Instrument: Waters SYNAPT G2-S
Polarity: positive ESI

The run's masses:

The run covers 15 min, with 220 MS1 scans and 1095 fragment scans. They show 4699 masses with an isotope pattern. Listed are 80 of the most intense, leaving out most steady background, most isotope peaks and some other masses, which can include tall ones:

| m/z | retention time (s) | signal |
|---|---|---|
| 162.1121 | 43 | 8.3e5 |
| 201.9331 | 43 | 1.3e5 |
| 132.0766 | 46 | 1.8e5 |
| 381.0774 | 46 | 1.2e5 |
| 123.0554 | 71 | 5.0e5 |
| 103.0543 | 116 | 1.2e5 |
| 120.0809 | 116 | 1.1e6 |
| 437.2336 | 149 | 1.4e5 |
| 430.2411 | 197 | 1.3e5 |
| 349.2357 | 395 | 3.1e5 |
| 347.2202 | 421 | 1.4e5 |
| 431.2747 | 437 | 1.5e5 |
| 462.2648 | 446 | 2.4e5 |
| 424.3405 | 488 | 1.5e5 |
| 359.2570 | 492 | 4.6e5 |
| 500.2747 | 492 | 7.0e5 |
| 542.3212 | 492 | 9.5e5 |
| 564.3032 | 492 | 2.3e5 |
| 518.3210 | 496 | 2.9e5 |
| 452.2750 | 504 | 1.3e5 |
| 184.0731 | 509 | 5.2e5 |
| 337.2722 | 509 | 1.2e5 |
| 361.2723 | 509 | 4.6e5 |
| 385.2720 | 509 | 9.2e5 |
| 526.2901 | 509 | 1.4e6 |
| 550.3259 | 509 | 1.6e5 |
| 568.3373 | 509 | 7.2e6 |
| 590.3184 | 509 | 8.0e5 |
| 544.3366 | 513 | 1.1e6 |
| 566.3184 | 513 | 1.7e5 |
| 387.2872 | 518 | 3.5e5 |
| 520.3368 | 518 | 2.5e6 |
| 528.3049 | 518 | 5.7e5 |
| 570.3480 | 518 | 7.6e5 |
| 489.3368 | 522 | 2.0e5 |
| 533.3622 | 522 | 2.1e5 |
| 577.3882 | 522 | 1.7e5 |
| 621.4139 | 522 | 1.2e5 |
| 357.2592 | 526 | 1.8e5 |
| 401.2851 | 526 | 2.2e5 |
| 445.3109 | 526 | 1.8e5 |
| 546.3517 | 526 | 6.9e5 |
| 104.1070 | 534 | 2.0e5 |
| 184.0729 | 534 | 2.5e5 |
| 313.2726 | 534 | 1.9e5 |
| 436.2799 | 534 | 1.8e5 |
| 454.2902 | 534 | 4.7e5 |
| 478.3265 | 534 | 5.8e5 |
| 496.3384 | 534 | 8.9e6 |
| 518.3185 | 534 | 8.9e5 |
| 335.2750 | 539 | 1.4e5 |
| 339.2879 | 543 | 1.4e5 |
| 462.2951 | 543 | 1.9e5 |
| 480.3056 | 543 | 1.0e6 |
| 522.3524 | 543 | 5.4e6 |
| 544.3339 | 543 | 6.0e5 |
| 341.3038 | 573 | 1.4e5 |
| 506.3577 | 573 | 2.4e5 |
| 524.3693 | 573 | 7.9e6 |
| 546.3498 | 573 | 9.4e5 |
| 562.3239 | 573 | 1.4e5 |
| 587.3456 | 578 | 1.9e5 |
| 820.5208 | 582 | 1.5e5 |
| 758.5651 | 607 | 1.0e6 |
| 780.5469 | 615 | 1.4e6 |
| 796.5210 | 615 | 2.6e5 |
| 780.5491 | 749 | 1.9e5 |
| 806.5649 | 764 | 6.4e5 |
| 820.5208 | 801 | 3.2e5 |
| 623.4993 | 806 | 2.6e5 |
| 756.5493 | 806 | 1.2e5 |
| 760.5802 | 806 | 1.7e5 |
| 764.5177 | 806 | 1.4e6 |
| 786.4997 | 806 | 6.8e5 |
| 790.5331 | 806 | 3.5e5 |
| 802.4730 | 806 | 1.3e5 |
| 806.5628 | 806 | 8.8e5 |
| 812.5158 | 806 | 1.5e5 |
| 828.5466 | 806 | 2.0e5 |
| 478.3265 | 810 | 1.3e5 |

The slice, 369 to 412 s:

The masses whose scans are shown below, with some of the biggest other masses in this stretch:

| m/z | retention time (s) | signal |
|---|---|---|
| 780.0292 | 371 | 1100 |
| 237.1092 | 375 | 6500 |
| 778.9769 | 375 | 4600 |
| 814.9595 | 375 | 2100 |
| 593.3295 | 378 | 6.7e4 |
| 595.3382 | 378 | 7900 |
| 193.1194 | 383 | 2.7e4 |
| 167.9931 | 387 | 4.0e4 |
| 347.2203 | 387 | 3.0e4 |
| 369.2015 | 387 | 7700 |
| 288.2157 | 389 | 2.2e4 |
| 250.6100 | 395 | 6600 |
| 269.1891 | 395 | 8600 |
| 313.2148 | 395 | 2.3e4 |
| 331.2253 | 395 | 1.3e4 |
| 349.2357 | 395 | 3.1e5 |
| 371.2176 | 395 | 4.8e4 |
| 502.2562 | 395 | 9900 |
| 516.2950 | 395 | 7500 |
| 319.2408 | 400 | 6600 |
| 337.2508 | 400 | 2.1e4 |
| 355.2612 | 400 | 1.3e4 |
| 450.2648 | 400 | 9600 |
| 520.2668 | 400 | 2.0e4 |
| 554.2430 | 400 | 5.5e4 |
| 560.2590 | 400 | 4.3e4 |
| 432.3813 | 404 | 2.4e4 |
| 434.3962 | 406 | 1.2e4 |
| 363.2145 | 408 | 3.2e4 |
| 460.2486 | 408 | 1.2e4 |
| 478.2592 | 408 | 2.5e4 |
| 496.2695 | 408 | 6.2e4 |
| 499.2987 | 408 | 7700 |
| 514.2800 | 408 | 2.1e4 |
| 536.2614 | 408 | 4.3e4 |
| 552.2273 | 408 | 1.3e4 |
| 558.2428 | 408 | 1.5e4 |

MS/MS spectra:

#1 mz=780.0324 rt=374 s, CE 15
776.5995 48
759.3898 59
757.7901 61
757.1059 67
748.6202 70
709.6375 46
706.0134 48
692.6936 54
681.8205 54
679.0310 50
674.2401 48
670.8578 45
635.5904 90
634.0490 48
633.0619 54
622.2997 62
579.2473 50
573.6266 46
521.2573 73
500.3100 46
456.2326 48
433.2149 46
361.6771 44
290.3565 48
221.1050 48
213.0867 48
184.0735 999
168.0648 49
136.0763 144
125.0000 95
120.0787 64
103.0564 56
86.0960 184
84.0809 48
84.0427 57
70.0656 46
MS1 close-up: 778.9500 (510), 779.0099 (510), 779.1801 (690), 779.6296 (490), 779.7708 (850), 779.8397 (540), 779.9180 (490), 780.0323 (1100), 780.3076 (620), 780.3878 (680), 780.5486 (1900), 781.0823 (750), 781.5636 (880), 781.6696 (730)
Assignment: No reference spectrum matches. No confident formula. The spectrum may be mixed.

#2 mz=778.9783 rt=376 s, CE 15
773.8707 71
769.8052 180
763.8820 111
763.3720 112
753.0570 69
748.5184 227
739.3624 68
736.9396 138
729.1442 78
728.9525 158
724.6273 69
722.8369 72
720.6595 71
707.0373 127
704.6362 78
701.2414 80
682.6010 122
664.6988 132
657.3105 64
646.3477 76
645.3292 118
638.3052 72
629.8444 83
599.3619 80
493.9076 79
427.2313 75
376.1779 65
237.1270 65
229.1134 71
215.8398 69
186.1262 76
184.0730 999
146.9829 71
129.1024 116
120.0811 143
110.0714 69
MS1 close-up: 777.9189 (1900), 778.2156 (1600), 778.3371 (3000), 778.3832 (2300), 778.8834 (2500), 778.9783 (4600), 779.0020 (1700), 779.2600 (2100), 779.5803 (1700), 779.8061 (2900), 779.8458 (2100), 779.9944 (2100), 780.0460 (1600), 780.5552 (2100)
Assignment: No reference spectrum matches. No confident formula. The spectrum may be mixed.

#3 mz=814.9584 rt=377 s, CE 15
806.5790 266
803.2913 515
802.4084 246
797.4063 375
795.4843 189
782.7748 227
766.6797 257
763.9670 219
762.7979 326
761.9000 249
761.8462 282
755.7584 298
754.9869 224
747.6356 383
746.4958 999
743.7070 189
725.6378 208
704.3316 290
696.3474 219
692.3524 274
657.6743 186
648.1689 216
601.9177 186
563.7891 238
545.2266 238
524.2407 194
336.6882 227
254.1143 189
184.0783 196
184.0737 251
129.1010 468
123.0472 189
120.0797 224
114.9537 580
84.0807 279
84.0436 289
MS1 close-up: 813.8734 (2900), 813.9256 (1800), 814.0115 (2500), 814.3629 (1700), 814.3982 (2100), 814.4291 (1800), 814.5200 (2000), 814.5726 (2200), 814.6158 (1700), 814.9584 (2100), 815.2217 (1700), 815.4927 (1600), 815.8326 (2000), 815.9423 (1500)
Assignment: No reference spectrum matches. No confident formula. The spectrum may be mixed.

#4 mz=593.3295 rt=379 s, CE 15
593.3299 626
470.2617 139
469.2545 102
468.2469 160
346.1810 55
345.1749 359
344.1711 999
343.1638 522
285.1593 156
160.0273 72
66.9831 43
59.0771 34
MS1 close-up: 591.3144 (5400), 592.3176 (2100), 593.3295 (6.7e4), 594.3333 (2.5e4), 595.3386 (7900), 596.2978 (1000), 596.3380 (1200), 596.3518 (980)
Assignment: C33H45N4O6+; most likely C33H44N4O6 as [M+H]+. No structure assigned. (p = 0.71).
Candidates for C33H44N4O6 [M+H]+, with the chance of each:
- CCC1=C(C)C(Cc2[nH]c(C=C3N=C(CC4NC(=O)C(C)C4CC)C(C)=C3CCC(=O)O)c(CCC(=O)O)c2C)NC1=O (in silico) 16%
- other 84%
Peak assignments:
- 285.1593 C17H21N2O2+
- 343.1638 C19H23N2O4+
- 344.1711 C19H24N2O4+•
- 468.2469 C26H34N3O5+
- 469.2545 C26H35N3O5+•
- 593.3299 precursor

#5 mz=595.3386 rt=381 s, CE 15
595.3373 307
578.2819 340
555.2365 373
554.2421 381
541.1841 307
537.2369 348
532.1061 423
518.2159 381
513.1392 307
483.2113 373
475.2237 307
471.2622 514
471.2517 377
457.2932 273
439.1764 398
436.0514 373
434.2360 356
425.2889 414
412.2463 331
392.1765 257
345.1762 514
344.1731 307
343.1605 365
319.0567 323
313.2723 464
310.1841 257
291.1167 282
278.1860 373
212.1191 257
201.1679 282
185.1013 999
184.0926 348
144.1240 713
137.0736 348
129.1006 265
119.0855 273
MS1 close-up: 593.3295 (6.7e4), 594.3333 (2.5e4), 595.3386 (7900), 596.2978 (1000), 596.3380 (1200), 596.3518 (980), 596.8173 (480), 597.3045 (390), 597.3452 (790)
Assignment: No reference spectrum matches. No confident formula.

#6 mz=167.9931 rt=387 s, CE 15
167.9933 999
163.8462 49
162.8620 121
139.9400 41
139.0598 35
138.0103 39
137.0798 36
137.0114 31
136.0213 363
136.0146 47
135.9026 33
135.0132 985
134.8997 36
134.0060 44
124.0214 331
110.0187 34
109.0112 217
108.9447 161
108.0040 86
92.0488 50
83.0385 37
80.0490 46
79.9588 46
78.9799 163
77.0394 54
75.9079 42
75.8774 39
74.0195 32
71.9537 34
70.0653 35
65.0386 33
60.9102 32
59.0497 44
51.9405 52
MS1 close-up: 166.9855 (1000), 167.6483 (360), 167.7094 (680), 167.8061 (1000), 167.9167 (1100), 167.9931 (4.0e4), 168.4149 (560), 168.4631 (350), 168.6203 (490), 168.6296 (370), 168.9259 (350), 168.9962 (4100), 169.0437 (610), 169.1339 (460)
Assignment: Likely 2-Mercaptobenzothiazole, Sc1nc2ccccc2s1 (C7H5NS2, [M+H]+). (p = 0.87).
Candidates for C7H5NS2 [M+H]+, with the chance of each:
- 2-Mercaptobenzothiazole, Sc1nc2ccccc2s1 87%
- other 13%
Peak assignments:
- 77.0394 C6H5+ phenyl
- 92.0488 C6H6N+ loss of CS2
- 109.0112 C6H5S+ loss of CHNS
- 124.0214 C6H6NS+ loss of CS
- 134.0060 C7H4NS+ loss of H2S
- 135.0132 C7H5NS+•
- 136.0213 C7H6NS+ loss of S
- 167.9933 precursor

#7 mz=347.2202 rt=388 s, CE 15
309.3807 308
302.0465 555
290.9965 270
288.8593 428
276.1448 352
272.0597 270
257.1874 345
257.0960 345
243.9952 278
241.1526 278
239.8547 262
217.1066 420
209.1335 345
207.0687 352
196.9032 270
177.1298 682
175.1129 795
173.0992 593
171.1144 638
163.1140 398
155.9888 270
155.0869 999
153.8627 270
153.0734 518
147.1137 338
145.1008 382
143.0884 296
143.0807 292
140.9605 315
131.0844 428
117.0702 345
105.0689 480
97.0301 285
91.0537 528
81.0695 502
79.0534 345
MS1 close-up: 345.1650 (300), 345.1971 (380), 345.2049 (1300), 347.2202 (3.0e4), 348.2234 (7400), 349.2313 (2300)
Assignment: The ion is C21H31O4+. A better scan would help confirm this. Much of the strong signal is not assigned to this ion.

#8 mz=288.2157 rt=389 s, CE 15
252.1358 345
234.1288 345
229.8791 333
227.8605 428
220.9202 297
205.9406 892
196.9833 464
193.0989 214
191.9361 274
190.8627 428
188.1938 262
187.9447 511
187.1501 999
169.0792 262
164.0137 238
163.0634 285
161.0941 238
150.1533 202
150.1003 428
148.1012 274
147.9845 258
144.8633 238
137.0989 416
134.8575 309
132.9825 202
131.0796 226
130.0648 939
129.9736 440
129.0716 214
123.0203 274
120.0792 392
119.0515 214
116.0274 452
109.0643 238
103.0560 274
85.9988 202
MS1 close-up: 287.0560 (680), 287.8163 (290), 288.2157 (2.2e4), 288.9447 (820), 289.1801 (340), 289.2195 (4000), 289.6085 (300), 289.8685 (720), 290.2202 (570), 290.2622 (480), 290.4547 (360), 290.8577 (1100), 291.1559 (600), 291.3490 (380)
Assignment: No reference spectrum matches. No confident formula.

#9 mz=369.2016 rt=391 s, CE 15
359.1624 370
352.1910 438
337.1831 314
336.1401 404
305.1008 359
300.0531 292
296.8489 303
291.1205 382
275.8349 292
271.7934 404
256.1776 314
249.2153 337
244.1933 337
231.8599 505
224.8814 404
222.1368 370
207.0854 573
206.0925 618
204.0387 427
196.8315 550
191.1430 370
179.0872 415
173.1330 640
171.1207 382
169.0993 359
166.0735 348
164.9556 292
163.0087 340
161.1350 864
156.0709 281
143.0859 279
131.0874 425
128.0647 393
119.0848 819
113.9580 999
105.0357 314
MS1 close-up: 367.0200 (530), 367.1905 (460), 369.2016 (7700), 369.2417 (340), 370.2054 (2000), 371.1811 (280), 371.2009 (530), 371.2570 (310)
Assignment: Ion formula probably C21H30NaO4+. Much of the strong signal is not assigned to this ion.

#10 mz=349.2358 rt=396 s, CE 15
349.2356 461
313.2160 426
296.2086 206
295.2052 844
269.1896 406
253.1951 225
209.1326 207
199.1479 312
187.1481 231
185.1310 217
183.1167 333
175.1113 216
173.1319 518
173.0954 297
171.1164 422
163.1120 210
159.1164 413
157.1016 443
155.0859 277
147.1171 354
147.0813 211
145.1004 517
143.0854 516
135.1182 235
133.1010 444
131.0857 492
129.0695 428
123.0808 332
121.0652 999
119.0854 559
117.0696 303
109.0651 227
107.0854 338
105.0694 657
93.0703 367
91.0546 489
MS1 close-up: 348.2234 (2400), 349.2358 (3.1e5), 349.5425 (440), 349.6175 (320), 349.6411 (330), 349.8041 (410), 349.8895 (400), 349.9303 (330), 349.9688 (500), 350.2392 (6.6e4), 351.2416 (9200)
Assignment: Level 3: related to the [M+H]+ ion of ALFADOLONE (aDOLONE) ACETATE, BP STANDARD, CC(=O)OCC(=O)C1CCC2C3CCC4CC(O)CCC4(C)C3C(=O)CC12C, with -C2H2O (-42.0106 Da). So [M+H]+ of C21H32O4. Treat the relationship as a lead only.
Peak assignments:
- 93.0703 C7H9+
- 105.0694 C8H9+
- 107.0854 C8H11+
- 109.0651 C7H9O+
- 119.0854 C9H11+
- 121.0652 C8H9O+
- 129.0695 C10H9+
- 131.0857 C10H11+
- 133.1010 C10H13+
- 143.0854 C11H11+
- 145.1004 C11H13+
- 147.0813 C10H11O+
- 147.1171 C11H15+
- 155.0859 C12H11+
- 157.1016 C12H13+
- 159.1164 C12H15+
- 163.1120 C11H15O+
- 171.1164 C13H15+
- 173.0954 C12H13O+
- 173.1319 C13H17+
- 175.1113 C12H15O+
- 183.1167 C14H15+
- 199.1479 C15H19+
- 253.1951 C19H25+
- 295.2052 C21H27O+ loss of 3 H2O
- 313.2160 C21H29O2+ loss of 2 H2O
- 349.2356 precursor

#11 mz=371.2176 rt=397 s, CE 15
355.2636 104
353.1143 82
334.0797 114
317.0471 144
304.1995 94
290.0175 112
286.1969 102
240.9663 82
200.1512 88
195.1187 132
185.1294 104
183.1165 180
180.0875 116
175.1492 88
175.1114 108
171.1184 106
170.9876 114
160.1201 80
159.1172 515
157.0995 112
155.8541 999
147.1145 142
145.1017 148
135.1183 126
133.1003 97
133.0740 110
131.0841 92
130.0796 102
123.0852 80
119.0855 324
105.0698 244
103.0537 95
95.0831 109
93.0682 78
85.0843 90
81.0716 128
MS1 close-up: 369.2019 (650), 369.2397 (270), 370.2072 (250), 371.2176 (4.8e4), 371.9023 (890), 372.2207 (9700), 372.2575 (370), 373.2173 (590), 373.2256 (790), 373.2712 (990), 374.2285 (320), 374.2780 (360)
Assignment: Elutes with scan 10, and the two masses fit one molecule, C21H32O4, as [M+H]+ there and [M+Na]+ here. That would make the ion C21H32NaO4+.

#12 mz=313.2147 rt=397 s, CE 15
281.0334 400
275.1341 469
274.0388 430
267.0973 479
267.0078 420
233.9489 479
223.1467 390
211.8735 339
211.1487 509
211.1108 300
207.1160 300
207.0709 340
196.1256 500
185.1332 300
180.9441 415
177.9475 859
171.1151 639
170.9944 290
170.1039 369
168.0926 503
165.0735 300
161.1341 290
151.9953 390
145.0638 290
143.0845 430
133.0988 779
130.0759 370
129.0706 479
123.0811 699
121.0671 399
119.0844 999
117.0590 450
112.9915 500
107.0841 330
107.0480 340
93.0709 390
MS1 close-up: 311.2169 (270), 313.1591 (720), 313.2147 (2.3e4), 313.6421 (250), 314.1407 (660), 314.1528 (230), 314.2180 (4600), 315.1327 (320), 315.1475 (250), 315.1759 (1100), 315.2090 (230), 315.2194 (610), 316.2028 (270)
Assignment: Comes out with scan 10, whose fragments include this mass, so it may be a piece formed before the scan. Without that clue: Ion formula probably C21H29O2+. May be an in-source fragment. Much of the strong signal is not assigned to this ion.

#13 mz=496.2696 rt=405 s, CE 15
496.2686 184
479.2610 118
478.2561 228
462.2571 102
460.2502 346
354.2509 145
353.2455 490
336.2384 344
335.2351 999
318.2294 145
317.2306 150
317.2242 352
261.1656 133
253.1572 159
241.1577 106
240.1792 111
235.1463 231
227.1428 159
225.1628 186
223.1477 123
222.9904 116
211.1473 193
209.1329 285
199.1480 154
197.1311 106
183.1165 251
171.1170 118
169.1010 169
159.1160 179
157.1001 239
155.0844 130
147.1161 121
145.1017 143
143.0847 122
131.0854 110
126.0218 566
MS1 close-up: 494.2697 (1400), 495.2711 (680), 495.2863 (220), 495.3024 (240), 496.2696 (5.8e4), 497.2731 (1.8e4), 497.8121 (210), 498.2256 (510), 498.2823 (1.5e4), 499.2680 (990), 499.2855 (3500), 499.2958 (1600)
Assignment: The ion is C26H42NO6S+. (p = 1.00). Likely class: Steroids and steroid derivatives.
Peak assignments:
- 126.0218 C2H8NO3S+
- 131.0854 C10H11+
- 143.0847 C11H11+
- 145.1017 C11H13+
- 147.1161 C11H15+
- 159.1160 C12H15+
- 169.1010 C13H13+
- 171.1170 C13H15+
- 183.1165 C14H15+
- 199.1480 C15H19+
- 209.1329 C16H17+
- 211.1473 C16H19+
- 223.1477 C17H19+
- 225.1628 C17H21+
- 227.1428 C16H19O+
- 240.1792 C14H26NS+
- 241.1577 C17H21O+
- 253.1572 C18H21O+
- 261.1656 C17H25S+
- 335.2351 C24H31O+
- 353.2455 C24H33O2+
- 460.2502 C26H38NO4S+ loss of 2 H2O
- 496.2686 precursor

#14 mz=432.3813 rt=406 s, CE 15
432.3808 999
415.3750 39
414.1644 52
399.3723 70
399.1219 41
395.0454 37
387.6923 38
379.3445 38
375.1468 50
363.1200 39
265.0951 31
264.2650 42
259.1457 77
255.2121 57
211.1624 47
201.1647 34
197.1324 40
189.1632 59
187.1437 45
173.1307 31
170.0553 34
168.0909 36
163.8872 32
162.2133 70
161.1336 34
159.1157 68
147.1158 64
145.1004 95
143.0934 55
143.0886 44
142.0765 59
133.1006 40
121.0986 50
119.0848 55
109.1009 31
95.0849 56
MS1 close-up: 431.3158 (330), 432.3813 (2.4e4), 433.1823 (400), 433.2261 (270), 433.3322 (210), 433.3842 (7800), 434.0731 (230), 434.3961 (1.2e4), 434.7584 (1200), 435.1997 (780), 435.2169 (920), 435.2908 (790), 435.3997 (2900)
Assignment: Ion formula probably C28H50NO2+.

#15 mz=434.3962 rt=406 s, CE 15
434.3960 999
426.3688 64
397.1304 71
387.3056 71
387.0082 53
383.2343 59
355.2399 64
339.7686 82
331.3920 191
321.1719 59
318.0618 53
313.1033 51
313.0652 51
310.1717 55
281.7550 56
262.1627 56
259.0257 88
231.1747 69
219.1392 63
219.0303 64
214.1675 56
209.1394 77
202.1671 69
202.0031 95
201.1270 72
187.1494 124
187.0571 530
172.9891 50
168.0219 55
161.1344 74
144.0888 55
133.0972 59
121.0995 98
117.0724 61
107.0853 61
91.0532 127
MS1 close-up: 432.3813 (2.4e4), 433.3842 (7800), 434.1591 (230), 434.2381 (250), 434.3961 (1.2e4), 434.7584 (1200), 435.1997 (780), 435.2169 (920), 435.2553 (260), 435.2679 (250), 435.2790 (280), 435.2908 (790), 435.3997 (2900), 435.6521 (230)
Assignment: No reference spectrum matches. No confident formula.

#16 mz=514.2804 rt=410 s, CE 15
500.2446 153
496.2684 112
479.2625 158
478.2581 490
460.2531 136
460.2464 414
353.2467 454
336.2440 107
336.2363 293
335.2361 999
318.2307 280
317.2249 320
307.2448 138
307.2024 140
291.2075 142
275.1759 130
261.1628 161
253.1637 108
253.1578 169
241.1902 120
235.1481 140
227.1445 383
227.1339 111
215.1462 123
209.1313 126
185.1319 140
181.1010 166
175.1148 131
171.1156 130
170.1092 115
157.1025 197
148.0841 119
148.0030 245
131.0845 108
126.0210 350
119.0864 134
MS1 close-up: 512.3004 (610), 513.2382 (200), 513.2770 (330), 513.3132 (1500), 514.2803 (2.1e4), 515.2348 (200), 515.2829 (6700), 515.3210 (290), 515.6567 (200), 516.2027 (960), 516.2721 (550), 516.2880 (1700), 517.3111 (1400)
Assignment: Tentatively 7-oxo-taurodeoxycholate, CC(CCC(=O)NCCS(=O)(=O)O)C1CCC2C3C(=O)CC4CC(O)CCC4(C)C3CC(O)C12C or a related isomer (C26H43NO7S, [M+H]+). (p = 0.51). Likely class: Steroids and steroid derivatives.
Candidates for C26H43NO7S [M+H]+, with the chance of each:
- 7-oxo-taurodeoxycholate, CC(CCC(=O)NCCS(=O)(=O)O)C1CCC2C3C(=O)CC4CC(O)CCC4(C)C3CC(O)C12C 39%
- CC(CCC(=O)NCCS(=O)(=O)O)C1CCC23C4C(CC(O)C12C)C1(C)CCC(O)CC1CC43O 3%
- other 58%
Peak assignments:
- 119.0864 C9H11+
- 126.0210 C2H8NO3S+
- 170.1092 C13H14+•
- 175.1148 C9H19OS+
- 181.1010 C14H13+
- 185.1319 C14H17+
- 209.1313 C16H17+
- 215.1462 C12H23OS+
- 235.1481 C18H19+
- 253.1578 C18H21O+
- 253.1637 C11H25O6+
- 261.1628 C20H21+
- 307.2448 C20H35S+
- 317.2249 C24H29+
- 335.2361 C24H31O+
- 336.2440 C24H32O+•
- 353.2467 C24H33O2+
- 460.2464 C23H40O7S+•
- 460.2531 C26H38NO4S+ loss of 3 H2O

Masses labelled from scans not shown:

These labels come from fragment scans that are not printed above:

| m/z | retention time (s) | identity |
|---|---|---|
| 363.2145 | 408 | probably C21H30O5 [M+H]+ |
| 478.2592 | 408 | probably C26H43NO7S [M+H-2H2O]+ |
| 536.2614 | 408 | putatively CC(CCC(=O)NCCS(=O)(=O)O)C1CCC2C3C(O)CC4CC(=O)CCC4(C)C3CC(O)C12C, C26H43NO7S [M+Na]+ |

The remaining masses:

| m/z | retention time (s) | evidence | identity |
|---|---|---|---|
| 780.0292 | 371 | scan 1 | unassigned |
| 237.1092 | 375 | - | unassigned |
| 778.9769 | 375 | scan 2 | unassigned |
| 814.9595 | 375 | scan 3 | unassigned |
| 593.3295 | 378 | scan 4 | probably C33H44N4O6 [M+H]+ |
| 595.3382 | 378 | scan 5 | unassigned |
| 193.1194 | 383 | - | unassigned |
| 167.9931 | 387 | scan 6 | likely 2-Mercaptobenzothiazole, C7H5NS2 [M+H]+, usually a lab contaminant |
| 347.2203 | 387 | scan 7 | probably C21H31O4+ (the spectrum may be mixed) |
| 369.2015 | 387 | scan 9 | tentatively C21H30NaO4+ (the spectrum may be mixed) |
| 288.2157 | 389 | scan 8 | unassigned |
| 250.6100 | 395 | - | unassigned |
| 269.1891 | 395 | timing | probably an in-source fragment of the molecule that gives 349.2357 (C21H32O4) |
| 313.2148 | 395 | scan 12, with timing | C21H29O2+, probably an in-source fragment of the molecule that gives 349.2357 (C21H32O4) |
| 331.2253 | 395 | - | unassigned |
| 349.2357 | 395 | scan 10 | probably C21H32O4 [M+H]+ |
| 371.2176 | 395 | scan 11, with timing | probably [M+Na]+ of the molecule that gives 349.2357 (C21H32O4) |
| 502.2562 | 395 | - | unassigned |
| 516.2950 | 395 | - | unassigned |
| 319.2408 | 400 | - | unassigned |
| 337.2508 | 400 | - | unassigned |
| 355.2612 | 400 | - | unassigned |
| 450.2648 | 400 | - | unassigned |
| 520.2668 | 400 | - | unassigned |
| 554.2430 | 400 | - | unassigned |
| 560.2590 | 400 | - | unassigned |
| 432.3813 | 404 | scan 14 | tentatively C28H50NO2+ |
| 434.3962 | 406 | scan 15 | unassigned |
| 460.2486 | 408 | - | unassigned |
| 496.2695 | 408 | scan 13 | C26H42NO6S+ |
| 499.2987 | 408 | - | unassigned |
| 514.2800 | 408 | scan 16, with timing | tentatively 7-oxo-taurodeoxycholate or an isomer, C26H43NO7S [M+H]+, though it may just be [M+H]+ of the molecule that gives 536.2614 (C26H43NO7S) |
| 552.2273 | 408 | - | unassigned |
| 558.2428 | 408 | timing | probably [M+2Na-H]+ of the molecule that gives 536.2614 (C26H43NO7S) |

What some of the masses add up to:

- At 395 s, 4 masses probably come from one molecule, C21H32O4: 349.2357 [M+H]+, 371.2176 [M+Na]+, 269.1891 fragment and 313.2148 fragment.
- At 408 s, 2 masses probably come from one molecule, putatively CC(CCC(=O)NCCS(=O)(=O)O)C1CCC2C3C(O)CC4CC(=O)CCC4(C)C3CC(O)C12C (C26H43NO7S): 536.2614 [M+Na]+ and 558.2428 [M+2Na-H]+.